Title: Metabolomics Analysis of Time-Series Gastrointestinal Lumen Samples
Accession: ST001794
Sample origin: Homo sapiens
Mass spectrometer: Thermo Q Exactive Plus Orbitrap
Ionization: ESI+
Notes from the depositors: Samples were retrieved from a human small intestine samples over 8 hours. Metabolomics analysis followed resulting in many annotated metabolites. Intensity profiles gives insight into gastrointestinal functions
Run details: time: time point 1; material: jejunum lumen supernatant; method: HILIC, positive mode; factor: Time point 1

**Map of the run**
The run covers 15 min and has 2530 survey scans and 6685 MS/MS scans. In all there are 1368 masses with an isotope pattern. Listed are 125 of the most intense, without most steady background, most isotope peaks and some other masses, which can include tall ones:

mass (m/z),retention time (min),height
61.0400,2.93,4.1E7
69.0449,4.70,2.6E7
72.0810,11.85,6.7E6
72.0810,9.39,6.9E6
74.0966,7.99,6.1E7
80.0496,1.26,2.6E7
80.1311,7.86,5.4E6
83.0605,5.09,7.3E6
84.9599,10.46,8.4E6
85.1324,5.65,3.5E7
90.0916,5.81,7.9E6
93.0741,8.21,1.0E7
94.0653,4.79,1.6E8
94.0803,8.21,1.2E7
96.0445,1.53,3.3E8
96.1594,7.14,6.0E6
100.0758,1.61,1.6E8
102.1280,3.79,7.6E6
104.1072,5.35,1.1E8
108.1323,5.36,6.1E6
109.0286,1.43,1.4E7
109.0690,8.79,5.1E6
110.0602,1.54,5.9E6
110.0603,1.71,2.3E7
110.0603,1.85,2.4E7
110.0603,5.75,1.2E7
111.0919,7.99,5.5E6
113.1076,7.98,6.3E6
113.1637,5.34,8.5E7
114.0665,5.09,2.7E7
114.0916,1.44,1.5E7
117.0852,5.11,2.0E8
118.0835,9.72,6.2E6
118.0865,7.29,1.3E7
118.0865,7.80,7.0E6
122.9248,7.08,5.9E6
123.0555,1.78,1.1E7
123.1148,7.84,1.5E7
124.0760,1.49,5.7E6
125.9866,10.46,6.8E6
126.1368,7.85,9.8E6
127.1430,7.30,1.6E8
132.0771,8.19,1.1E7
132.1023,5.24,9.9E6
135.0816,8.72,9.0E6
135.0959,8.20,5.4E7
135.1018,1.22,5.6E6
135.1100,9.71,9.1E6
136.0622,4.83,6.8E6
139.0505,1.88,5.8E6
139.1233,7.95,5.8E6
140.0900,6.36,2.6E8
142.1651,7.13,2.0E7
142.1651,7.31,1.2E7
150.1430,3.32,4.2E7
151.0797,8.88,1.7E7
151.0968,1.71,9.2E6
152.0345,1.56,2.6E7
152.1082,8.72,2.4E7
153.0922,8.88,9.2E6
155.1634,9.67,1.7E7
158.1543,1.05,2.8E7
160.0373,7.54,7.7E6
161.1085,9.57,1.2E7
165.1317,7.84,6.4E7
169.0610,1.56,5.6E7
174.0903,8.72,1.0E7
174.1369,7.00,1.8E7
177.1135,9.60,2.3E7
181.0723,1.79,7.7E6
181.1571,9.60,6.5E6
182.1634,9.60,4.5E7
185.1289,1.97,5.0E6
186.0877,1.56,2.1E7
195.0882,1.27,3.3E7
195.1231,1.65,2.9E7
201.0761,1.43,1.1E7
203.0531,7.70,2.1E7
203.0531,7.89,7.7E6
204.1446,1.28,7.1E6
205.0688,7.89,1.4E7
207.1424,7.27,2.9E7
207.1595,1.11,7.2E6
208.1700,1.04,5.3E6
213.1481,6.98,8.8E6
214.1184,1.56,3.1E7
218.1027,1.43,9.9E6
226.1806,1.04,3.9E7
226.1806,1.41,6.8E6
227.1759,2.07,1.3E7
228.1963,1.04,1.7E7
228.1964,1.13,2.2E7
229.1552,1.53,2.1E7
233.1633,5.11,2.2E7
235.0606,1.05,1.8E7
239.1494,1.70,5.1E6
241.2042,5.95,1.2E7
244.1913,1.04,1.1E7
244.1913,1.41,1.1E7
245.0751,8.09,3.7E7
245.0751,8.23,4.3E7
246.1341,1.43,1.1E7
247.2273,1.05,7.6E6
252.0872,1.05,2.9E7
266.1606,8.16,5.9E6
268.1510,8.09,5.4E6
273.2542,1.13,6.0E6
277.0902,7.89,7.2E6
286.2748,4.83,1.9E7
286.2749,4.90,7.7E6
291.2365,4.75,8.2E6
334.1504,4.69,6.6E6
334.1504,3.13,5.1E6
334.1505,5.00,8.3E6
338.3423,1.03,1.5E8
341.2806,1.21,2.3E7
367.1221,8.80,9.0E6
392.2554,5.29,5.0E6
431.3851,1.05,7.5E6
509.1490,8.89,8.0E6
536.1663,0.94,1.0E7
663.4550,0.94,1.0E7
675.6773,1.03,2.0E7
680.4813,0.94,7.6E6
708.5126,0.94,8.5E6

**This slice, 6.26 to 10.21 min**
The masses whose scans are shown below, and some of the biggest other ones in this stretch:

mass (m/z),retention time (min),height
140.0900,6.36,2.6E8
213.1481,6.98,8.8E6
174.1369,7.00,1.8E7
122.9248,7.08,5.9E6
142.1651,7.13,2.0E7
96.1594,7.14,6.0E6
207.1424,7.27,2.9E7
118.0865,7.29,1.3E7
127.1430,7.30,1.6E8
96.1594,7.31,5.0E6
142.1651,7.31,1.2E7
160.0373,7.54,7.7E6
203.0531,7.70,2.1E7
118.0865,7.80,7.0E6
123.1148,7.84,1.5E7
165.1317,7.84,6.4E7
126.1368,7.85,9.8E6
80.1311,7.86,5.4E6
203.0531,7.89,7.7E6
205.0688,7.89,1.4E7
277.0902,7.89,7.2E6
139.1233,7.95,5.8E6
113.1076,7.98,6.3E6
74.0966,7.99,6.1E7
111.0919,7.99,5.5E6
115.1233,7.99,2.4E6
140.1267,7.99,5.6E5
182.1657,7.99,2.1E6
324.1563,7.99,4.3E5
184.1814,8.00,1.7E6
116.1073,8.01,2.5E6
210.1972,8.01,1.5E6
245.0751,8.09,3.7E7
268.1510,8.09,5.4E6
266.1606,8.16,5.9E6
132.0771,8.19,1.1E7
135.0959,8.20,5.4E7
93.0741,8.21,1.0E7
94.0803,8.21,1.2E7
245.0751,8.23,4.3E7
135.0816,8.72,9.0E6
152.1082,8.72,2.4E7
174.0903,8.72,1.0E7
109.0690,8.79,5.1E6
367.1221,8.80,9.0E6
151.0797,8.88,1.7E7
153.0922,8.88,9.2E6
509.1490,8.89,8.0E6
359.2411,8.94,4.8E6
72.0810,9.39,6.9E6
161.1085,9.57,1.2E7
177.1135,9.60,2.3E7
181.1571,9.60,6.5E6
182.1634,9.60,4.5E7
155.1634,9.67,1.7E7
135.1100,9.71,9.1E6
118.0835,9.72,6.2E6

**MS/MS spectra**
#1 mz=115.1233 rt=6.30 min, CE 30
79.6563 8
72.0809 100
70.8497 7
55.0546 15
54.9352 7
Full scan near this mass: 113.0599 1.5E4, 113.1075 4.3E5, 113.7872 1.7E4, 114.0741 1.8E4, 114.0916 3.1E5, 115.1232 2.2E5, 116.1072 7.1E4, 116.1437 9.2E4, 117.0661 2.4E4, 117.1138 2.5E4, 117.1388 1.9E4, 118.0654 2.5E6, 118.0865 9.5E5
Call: Ion formula C6H15N2+; adduct and structure open. Confidence 1.00.
Structure candidates for C6H14N2 [M+H]+, most likely first: 1-ethylpiperazine, CCN1CCNCC1 (0.10) | 1,2-diethyl-3-methyldiaziridine, CCN1C(C)N1CC (0.03) | none of these (0.87)
Peak formulas, by exact mass: 72.0809: C4H10N+ | 55.0546: C4H7+

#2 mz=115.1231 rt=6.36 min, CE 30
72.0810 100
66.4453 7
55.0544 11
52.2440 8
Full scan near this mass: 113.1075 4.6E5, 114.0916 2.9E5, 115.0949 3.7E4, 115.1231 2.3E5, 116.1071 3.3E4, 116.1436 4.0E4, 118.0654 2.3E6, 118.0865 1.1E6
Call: C6H15N2+; most likely C6H14N2 as [M+H]+. No structure assigned. Confidence 0.73.
Structure candidates for C6H14N2 [M+H]+, most likely first: 2,4,5-trimethylimidazolidine, CC1NC(C)C(C)N1 (0.04) | 2-methyl-1,3-diazepane, CC1NCCCCN1 (0.04) | N'-ethenylbutane-1,4-diamine, C=CNCCCCN (0.04) | 2-(aziridin-1-yl)-2-methylpropan-1-amine, CC(C)(CN)N1CC1 (0.03) | none of these (0.85)
Peak formulas, by exact mass: 72.0810: C4H10N+ | 55.0544: C4H7+

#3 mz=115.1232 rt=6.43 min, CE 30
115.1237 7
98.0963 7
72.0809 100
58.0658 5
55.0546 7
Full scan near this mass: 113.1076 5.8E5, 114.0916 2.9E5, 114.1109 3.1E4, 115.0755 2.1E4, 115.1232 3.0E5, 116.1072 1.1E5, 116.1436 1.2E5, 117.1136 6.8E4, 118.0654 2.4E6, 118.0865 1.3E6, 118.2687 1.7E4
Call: C6H15N2+; most likely C6H14N2 as [M+H]+. No structure assigned. Confidence 0.73.
Structure candidates for C6H14N2 [M+H]+, most likely first: 2,4,5-trimethylimidazolidine, CC1NC(C)C(C)N1 (0.04) | 2-methyl-1,3-diazepane, CC1NCCCCN1 (0.04) | N'-ethenylbutane-1,4-diamine, C=CNCCCCN (0.04) | 2-(aziridin-1-yl)-2-methylpropan-1-amine, CC(C)(CN)N1CC1 (0.03) | none of these (0.85)
Peak formulas, by exact mass: 115.1237: C6H15N2+ precursor | 98.0963: C6H12N+ | 72.0809: C4H10N+ | 58.0658: C3H8N+ | 55.0546: C4H7+

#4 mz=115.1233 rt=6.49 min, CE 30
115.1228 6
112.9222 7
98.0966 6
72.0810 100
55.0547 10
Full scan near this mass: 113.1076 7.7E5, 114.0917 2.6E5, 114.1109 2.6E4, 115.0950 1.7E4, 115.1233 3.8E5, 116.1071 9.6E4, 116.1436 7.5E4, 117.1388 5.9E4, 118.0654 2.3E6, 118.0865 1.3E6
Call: C6H15N2+; most likely C6H14N2 as [M+H]+. No structure assigned. Confidence 0.73.
Structure candidates for C6H14N2 [M+H]+, most likely first: 2,4,5-trimethylimidazolidine, CC1NC(C)C(C)N1 (0.04) | 2-methyl-1,3-diazepane, CC1NCCCCN1 (0.04) | N'-ethenylbutane-1,4-diamine, C=CNCCCCN (0.04) | 2-(aziridin-1-yl)-2-methylpropan-1-amine, CC(C)(CN)N1CC1 (0.03) | none of these (0.85)
Peak formulas, by exact mass: 115.1228: C6H15N2+ precursor | 98.0966: C6H12N+ | 72.0810: C4H10N+ | 55.0547: C4H7+

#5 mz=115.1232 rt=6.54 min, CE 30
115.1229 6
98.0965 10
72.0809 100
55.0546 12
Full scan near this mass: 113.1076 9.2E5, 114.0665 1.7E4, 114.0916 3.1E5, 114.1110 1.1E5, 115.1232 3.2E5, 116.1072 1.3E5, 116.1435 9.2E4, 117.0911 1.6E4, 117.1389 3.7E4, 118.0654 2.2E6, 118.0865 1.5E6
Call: C6H15N2+; most likely C6H14N2 as [M+H]+. No structure assigned. Confidence 0.74.
Structure candidates for C6H14N2 [M+H]+, most likely first: 2,4,5-trimethylimidazolidine, CC1NC(C)C(C)N1 (0.04) | 2-methyl-1,3-diazepane, CC1NCCCCN1 (0.04) | N'-ethenylbutane-1,4-diamine, C=CNCCCCN (0.04) | 2-(aziridin-1-yl)-2-methylpropan-1-amine, CC(C)(CN)N1CC1 (0.03) | none of these (0.85)
Peak formulas, by exact mass: 115.1229: C6H15N2+ precursor | 98.0965: C6H12N+ | 72.0809: C4H10N+ | 55.0546: C4H7+

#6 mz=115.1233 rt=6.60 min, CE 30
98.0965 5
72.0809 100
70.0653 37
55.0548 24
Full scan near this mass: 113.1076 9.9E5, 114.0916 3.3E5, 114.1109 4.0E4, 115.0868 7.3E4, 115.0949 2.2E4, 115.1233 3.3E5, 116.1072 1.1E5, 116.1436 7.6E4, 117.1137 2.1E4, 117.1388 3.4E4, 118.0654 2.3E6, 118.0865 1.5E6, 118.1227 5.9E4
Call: C6H15N2+; most likely C6H14N2 as [M+H]+. No structure assigned. Confidence 0.74.
Structure candidates for C6H14N2 [M+H]+, most likely first: 2,4,5-trimethylimidazolidine, CC1NC(C)C(C)N1 (0.04) | 2-methyl-1,3-diazepane, CC1NCCCCN1 (0.04) | N'-ethenylbutane-1,4-diamine, C=CNCCCCN (0.04) | 2-(aziridin-1-yl)-2-methylpropan-1-amine, CC(C)(CN)N1CC1 (0.03) | none of these (0.85)
Peak formulas, by exact mass: 98.0965: C6H12N+ | 72.0809: C4H10N+ | 70.0653: C4H8N+ | 55.0548: C4H7+

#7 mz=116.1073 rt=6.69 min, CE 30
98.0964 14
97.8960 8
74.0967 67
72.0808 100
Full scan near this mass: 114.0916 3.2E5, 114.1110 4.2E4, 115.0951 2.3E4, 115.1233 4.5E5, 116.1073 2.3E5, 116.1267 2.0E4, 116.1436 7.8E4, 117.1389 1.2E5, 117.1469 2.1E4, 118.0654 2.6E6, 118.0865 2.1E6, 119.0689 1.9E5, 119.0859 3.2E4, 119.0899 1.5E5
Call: Ion formula C6H14NO+; adduct and structure open. Confidence 1.00.
Peak formulas, by exact mass: 98.0964: C6H12N+ | 74.0967: C4H12N+ | 72.0808: C4H10N+

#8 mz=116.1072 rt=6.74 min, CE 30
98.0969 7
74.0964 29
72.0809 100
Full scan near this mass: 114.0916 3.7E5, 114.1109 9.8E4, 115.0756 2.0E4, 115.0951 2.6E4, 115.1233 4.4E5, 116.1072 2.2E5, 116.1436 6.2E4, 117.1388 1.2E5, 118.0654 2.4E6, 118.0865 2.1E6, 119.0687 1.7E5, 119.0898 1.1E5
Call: Ion formula C6H14NO+; adduct and structure open. Confidence 1.00.
Peak formulas, by exact mass: 98.0969: C6H12N+ | 74.0964: C4H12N+ | 72.0809: C4H10N+

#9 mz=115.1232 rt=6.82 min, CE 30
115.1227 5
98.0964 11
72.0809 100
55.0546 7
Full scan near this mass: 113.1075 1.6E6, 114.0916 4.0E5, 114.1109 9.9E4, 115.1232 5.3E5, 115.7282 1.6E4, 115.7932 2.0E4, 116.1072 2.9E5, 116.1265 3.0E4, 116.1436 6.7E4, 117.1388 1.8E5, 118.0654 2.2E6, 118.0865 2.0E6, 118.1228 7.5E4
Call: C6H15N2+; most likely C6H14N2 as [M+H]+. No structure assigned. Confidence 0.73.
Structure candidates for C6H14N2 [M+H]+, most likely first: 2,4,5-trimethylimidazolidine, CC1NC(C)C(C)N1 (0.04) | 2-methyl-1,3-diazepane, CC1NCCCCN1 (0.04) | N'-ethenylbutane-1,4-diamine, C=CNCCCCN (0.04) | 2-(aziridin-1-yl)-2-methylpropan-1-amine, CC(C)(CN)N1CC1 (0.03) | none of these (0.85)
Peak formulas, by exact mass: 115.1227: C6H15N2+ precursor | 98.0964: C6H12N+ | 72.0809: C4H10N+ | 55.0546: C4H7+

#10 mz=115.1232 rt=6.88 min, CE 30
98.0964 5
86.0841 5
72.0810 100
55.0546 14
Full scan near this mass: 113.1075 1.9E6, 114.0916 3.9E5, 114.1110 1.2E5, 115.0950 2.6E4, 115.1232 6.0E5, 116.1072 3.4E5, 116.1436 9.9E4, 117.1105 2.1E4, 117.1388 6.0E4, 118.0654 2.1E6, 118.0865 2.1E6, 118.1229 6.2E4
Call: C6H15N2+; most likely C6H14N2 as [M+H]+. No structure assigned. Confidence 0.74.
Structure candidates for C6H14N2 [M+H]+, most likely first: 2,4,5-trimethylimidazolidine, CC1NC(C)C(C)N1 (0.04) | 2-methyl-1,3-diazepane, CC1NCCCCN1 (0.04) | N'-ethenylbutane-1,4-diamine, C=CNCCCCN (0.04) | 2-(aziridin-1-yl)-2-methylpropan-1-amine, CC(C)(CN)N1CC1 (0.03) | none of these (0.85)
Peak formulas, by exact mass: 98.0964: C6H12N+ | 72.0810: C4H10N+ | 55.0546: C4H7+

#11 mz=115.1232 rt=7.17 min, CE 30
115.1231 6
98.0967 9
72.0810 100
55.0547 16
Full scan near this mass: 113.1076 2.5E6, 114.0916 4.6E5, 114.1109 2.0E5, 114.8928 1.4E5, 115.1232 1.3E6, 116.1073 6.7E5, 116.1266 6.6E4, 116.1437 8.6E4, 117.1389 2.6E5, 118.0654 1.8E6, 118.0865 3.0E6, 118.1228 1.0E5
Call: C6H15N2+; most likely C6H14N2 as [M+H]+. No structure assigned. Confidence 0.74.
Structure candidates for C6H14N2 [M+H]+, most likely first: 2,4,5-trimethylimidazolidine, CC1NC(C)C(C)N1 (0.04) | 2-methyl-1,3-diazepane, CC1NCCCCN1 (0.04) | N'-ethenylbutane-1,4-diamine, C=CNCCCCN (0.04) | 2-(aziridin-1-yl)-2-methylpropan-1-amine, CC(C)(CN)N1CC1 (0.03) | none of these (0.85)
Peak formulas, by exact mass: 115.1231: C6H15N2+ precursor | 98.0967: C6H12N+ | 72.0810: C4H10N+ | 55.0547: C4H7+

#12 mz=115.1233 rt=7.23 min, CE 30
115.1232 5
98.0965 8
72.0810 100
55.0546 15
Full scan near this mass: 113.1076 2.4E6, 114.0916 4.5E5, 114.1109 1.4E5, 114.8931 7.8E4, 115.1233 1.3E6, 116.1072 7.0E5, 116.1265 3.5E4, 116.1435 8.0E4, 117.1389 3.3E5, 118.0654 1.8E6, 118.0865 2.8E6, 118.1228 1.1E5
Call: C6H15N2+; most likely C6H14N2 as [M+H]+. No structure assigned. Confidence 0.74.
Structure candidates for C6H14N2 [M+H]+, most likely first: 2,4,5-trimethylimidazolidine, CC1NC(C)C(C)N1 (0.04) | 2-methyl-1,3-diazepane, CC1NCCCCN1 (0.04) | N'-ethenylbutane-1,4-diamine, C=CNCCCCN (0.04) | 2-(aziridin-1-yl)-2-methylpropan-1-amine, CC(C)(CN)N1CC1 (0.03) | none of these (0.85)
Peak formulas, by exact mass: 115.1232: C6H15N2+ precursor | 98.0965: C6H12N+ | 72.0810: C4H10N+ | 55.0546: C4H7+

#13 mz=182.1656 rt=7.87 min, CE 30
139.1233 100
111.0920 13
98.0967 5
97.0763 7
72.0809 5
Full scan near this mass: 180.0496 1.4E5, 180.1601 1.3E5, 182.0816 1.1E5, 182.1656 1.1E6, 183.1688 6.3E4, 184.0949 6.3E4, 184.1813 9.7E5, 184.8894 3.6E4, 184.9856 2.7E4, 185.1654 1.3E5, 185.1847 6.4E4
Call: C10H20N3+; most likely C10H19N3 as [M+H]+. No structure assigned. Confidence 0.82.
Peak formulas, by exact mass: 139.1233: C8H15N2+ | 111.0920: C6H11N2+ | 98.0967: C6H12N+ | 97.0763: C5H9N2+ | 72.0809: C4H10N+

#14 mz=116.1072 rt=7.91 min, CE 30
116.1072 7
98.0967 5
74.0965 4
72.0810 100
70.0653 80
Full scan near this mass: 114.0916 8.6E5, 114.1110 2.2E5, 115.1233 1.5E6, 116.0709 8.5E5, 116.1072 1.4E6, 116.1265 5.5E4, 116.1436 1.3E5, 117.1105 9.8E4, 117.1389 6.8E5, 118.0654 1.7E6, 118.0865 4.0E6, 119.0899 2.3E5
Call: Ion formula C6H14NO+; adduct and structure open. Confidence 1.00.
Peak formulas, by exact mass: 116.1072: C6H14NO+ precursor | 98.0967: C6H12N+ | 74.0965: C4H12N+ | 72.0810: C4H10N+ | 70.0653: C4H8N+

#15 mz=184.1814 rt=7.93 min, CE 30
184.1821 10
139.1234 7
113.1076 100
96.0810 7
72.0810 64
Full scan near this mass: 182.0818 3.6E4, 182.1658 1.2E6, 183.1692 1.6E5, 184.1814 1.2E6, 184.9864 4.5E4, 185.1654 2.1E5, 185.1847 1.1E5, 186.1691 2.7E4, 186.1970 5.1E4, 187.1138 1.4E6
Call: Ion formula C10H22N3+; adduct and structure open. Confidence 1.00.
Peak formulas, by exact mass: 184.1821: C10H22N3+ precursor | 139.1234: C8H15N2+ | 113.1076: C6H13N2+ | 96.0810: C6H10N+ | 72.0810: C4H10N+

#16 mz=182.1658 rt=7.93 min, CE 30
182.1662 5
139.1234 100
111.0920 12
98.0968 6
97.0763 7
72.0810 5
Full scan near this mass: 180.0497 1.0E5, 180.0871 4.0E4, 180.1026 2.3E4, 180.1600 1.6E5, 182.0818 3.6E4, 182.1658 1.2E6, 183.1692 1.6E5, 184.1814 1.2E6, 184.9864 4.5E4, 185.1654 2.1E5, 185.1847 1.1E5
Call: C10H20N3+; most likely C10H19N3 as [M+H]+. No structure assigned. Confidence 0.82.
Peak formulas, by exact mass: 182.1662: C10H20N3+ precursor | 139.1234: C8H15N2+ | 111.0920: C6H11N2+ | 98.0968: C6H12N+ | 97.0763: C5H9N2+ | 72.0810: C4H10N+

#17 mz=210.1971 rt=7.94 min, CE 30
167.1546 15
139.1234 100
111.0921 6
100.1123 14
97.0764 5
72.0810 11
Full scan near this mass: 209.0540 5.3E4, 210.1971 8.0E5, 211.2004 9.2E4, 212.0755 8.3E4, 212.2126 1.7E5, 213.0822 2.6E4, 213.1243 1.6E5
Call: Ion formula C12H24N3+; adduct and structure open. Confidence 0.98.
Peak formulas, by exact mass: 167.1546: C10H19N2+ | 139.1234: C8H15N2+ | 111.0921: C6H11N2+ | 100.1123: C6H14N+ | 97.0764: C5H9N2+ | 72.0810: C4H10N+

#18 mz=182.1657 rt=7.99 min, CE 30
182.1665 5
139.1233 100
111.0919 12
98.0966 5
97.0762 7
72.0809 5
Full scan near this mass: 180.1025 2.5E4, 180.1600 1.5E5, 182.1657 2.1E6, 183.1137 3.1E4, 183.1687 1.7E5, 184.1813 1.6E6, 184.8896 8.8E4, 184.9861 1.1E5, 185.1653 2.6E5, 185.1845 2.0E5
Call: C10H20N3+; most likely C10H19N3 as [M+H]+. No structure assigned. Confidence 0.82.
Peak formulas, by exact mass: 182.1665: C10H20N3+ precursor | 139.1233: C8H15N2+ | 111.0919: C6H11N2+ | 98.0966: C6H12N+ | 97.0762: C5H9N2+ | 72.0809: C4H10N+

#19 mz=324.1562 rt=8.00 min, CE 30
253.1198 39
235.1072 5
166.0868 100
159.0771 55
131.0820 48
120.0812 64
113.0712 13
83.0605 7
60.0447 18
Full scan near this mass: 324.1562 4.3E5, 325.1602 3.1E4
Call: [M+H]+ of C15H21N3O5; probably Ala-Ser-Phe, CC(N)C(=O)NC(CO)C(=O)NC(Cc1ccccc1)C(=O)O or a near isomer. Confidence 0.76. Likely class: Polypeptides.
Peak formulas, by exact mass: 253.1198: C12H17N2O4+ | 166.0868: C9H12NO2+ | 159.0771: C6H11N2O3+ | 131.0820: C5H11N2O2+ | 120.0812: C8H10N+ | 113.0712: C5H9N2O+ | 83.0605: C4H7N2+ | 60.0447: C2H6NO+

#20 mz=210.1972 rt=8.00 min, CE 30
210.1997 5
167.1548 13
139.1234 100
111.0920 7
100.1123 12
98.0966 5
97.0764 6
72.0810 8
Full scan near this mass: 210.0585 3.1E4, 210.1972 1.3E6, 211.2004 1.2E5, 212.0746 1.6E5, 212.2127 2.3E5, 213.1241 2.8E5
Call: Ion formula C12H24N3+; adduct and structure open. Confidence 0.98.
Peak formulas, by exact mass: 167.1548: C10H19N2+ | 139.1234: C8H15N2+ | 111.0920: C6H11N2+ | 100.1123: C6H14N+ | 98.0966: C6H12N+ | 97.0764: C5H9N2+ | 72.0810: C4H10N+

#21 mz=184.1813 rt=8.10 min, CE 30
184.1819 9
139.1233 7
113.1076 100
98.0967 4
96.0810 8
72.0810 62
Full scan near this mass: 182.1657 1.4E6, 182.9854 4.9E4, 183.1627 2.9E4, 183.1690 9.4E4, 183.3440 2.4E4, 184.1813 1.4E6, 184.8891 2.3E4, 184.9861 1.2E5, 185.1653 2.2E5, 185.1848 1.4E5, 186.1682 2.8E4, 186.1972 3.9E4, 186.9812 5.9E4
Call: Ion formula C10H22N3+; adduct and structure open. Confidence 1.00.
Peak formulas, by exact mass: 184.1819: C10H22N3+ precursor | 139.1233: C8H15N2+ | 113.1076: C6H13N2+ | 98.0967: C6H12N+ | 96.0810: C6H10N+ | 72.0810: C4H10N+

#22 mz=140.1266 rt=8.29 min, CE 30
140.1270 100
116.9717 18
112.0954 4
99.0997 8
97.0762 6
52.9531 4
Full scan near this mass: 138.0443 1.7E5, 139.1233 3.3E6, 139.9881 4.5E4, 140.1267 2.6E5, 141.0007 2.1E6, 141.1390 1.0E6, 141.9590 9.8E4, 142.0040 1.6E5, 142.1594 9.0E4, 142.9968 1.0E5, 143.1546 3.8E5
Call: Neutral losses: C2H4 to 112.0954. Formula: undetermined. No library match.

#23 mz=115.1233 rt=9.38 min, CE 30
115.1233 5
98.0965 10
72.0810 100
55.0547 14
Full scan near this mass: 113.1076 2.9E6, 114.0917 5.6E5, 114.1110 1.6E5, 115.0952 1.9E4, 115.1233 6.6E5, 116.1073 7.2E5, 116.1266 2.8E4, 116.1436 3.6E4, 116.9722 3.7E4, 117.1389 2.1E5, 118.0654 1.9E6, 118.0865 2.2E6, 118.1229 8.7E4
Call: C6H15N2+; most likely C6H14N2 as [M+H]+. No structure assigned. Confidence 0.74.
Peak formulas, by exact mass: 115.1233: C6H15N2+ precursor | 98.0965: C6H12N+ | 72.0810: C4H10N+ | 55.0547: C4H7+

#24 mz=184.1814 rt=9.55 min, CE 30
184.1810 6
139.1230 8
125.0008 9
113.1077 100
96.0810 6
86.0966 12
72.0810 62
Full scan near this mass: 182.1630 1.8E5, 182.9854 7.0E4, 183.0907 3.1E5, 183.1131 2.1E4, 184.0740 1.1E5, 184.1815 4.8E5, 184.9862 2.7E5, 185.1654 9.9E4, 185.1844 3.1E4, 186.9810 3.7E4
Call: Ion formula C10H22N3+; adduct and structure open. Confidence 1.00.
Peak formulas, by exact mass: 184.1810: C10H22N3+ precursor | 139.1230: C8H15N2+ | 113.1077: C6H13N2+ | 96.0810: C6H10N+ | 86.0966: C5H12N+ | 72.0810: C4H10N+

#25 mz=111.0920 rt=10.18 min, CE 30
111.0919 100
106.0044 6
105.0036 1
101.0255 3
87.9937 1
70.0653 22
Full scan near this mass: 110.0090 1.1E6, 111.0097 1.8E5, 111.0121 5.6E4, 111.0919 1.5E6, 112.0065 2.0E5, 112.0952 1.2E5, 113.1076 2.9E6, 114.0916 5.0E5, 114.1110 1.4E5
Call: Ion formula C6H11N2+; adduct and structure open. Confidence 1.00.
Peak formulas, by exact mass: 111.0919: C6H11N2+ precursor | 70.0653: C4H8N+

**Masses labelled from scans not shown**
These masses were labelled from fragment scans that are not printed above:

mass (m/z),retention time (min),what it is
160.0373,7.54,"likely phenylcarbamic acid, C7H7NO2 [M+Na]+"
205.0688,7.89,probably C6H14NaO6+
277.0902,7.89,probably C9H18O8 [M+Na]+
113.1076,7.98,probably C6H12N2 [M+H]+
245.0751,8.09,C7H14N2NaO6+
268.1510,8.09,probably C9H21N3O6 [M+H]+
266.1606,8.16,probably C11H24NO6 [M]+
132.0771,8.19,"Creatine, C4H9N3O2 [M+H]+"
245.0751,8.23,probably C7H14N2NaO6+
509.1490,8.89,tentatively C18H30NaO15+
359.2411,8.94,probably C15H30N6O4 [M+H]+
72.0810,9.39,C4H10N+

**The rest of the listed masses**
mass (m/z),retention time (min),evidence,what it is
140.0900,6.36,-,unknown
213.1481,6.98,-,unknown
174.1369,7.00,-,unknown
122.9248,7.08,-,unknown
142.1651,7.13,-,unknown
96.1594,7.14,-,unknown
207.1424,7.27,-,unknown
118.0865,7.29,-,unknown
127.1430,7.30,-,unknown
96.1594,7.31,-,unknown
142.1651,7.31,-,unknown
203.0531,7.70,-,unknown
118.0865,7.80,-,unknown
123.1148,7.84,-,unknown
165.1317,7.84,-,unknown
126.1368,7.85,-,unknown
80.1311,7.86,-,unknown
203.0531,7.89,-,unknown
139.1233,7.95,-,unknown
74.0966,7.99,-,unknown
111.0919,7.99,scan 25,C6H11N2+
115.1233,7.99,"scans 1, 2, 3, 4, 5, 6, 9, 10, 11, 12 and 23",probably C6H14N2 [M+H]+
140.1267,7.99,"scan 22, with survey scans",probably an isotope peak of 139.1233
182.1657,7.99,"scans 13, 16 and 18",probably C10H19N3 [M+H]+
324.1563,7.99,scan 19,"likely Ala-Ser-Phe or an isomer, C15H21N3O5 [M+H]+"
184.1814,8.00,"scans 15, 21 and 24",C10H22N3+
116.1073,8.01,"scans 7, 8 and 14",C6H14NO+
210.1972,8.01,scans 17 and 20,C12H24N3+
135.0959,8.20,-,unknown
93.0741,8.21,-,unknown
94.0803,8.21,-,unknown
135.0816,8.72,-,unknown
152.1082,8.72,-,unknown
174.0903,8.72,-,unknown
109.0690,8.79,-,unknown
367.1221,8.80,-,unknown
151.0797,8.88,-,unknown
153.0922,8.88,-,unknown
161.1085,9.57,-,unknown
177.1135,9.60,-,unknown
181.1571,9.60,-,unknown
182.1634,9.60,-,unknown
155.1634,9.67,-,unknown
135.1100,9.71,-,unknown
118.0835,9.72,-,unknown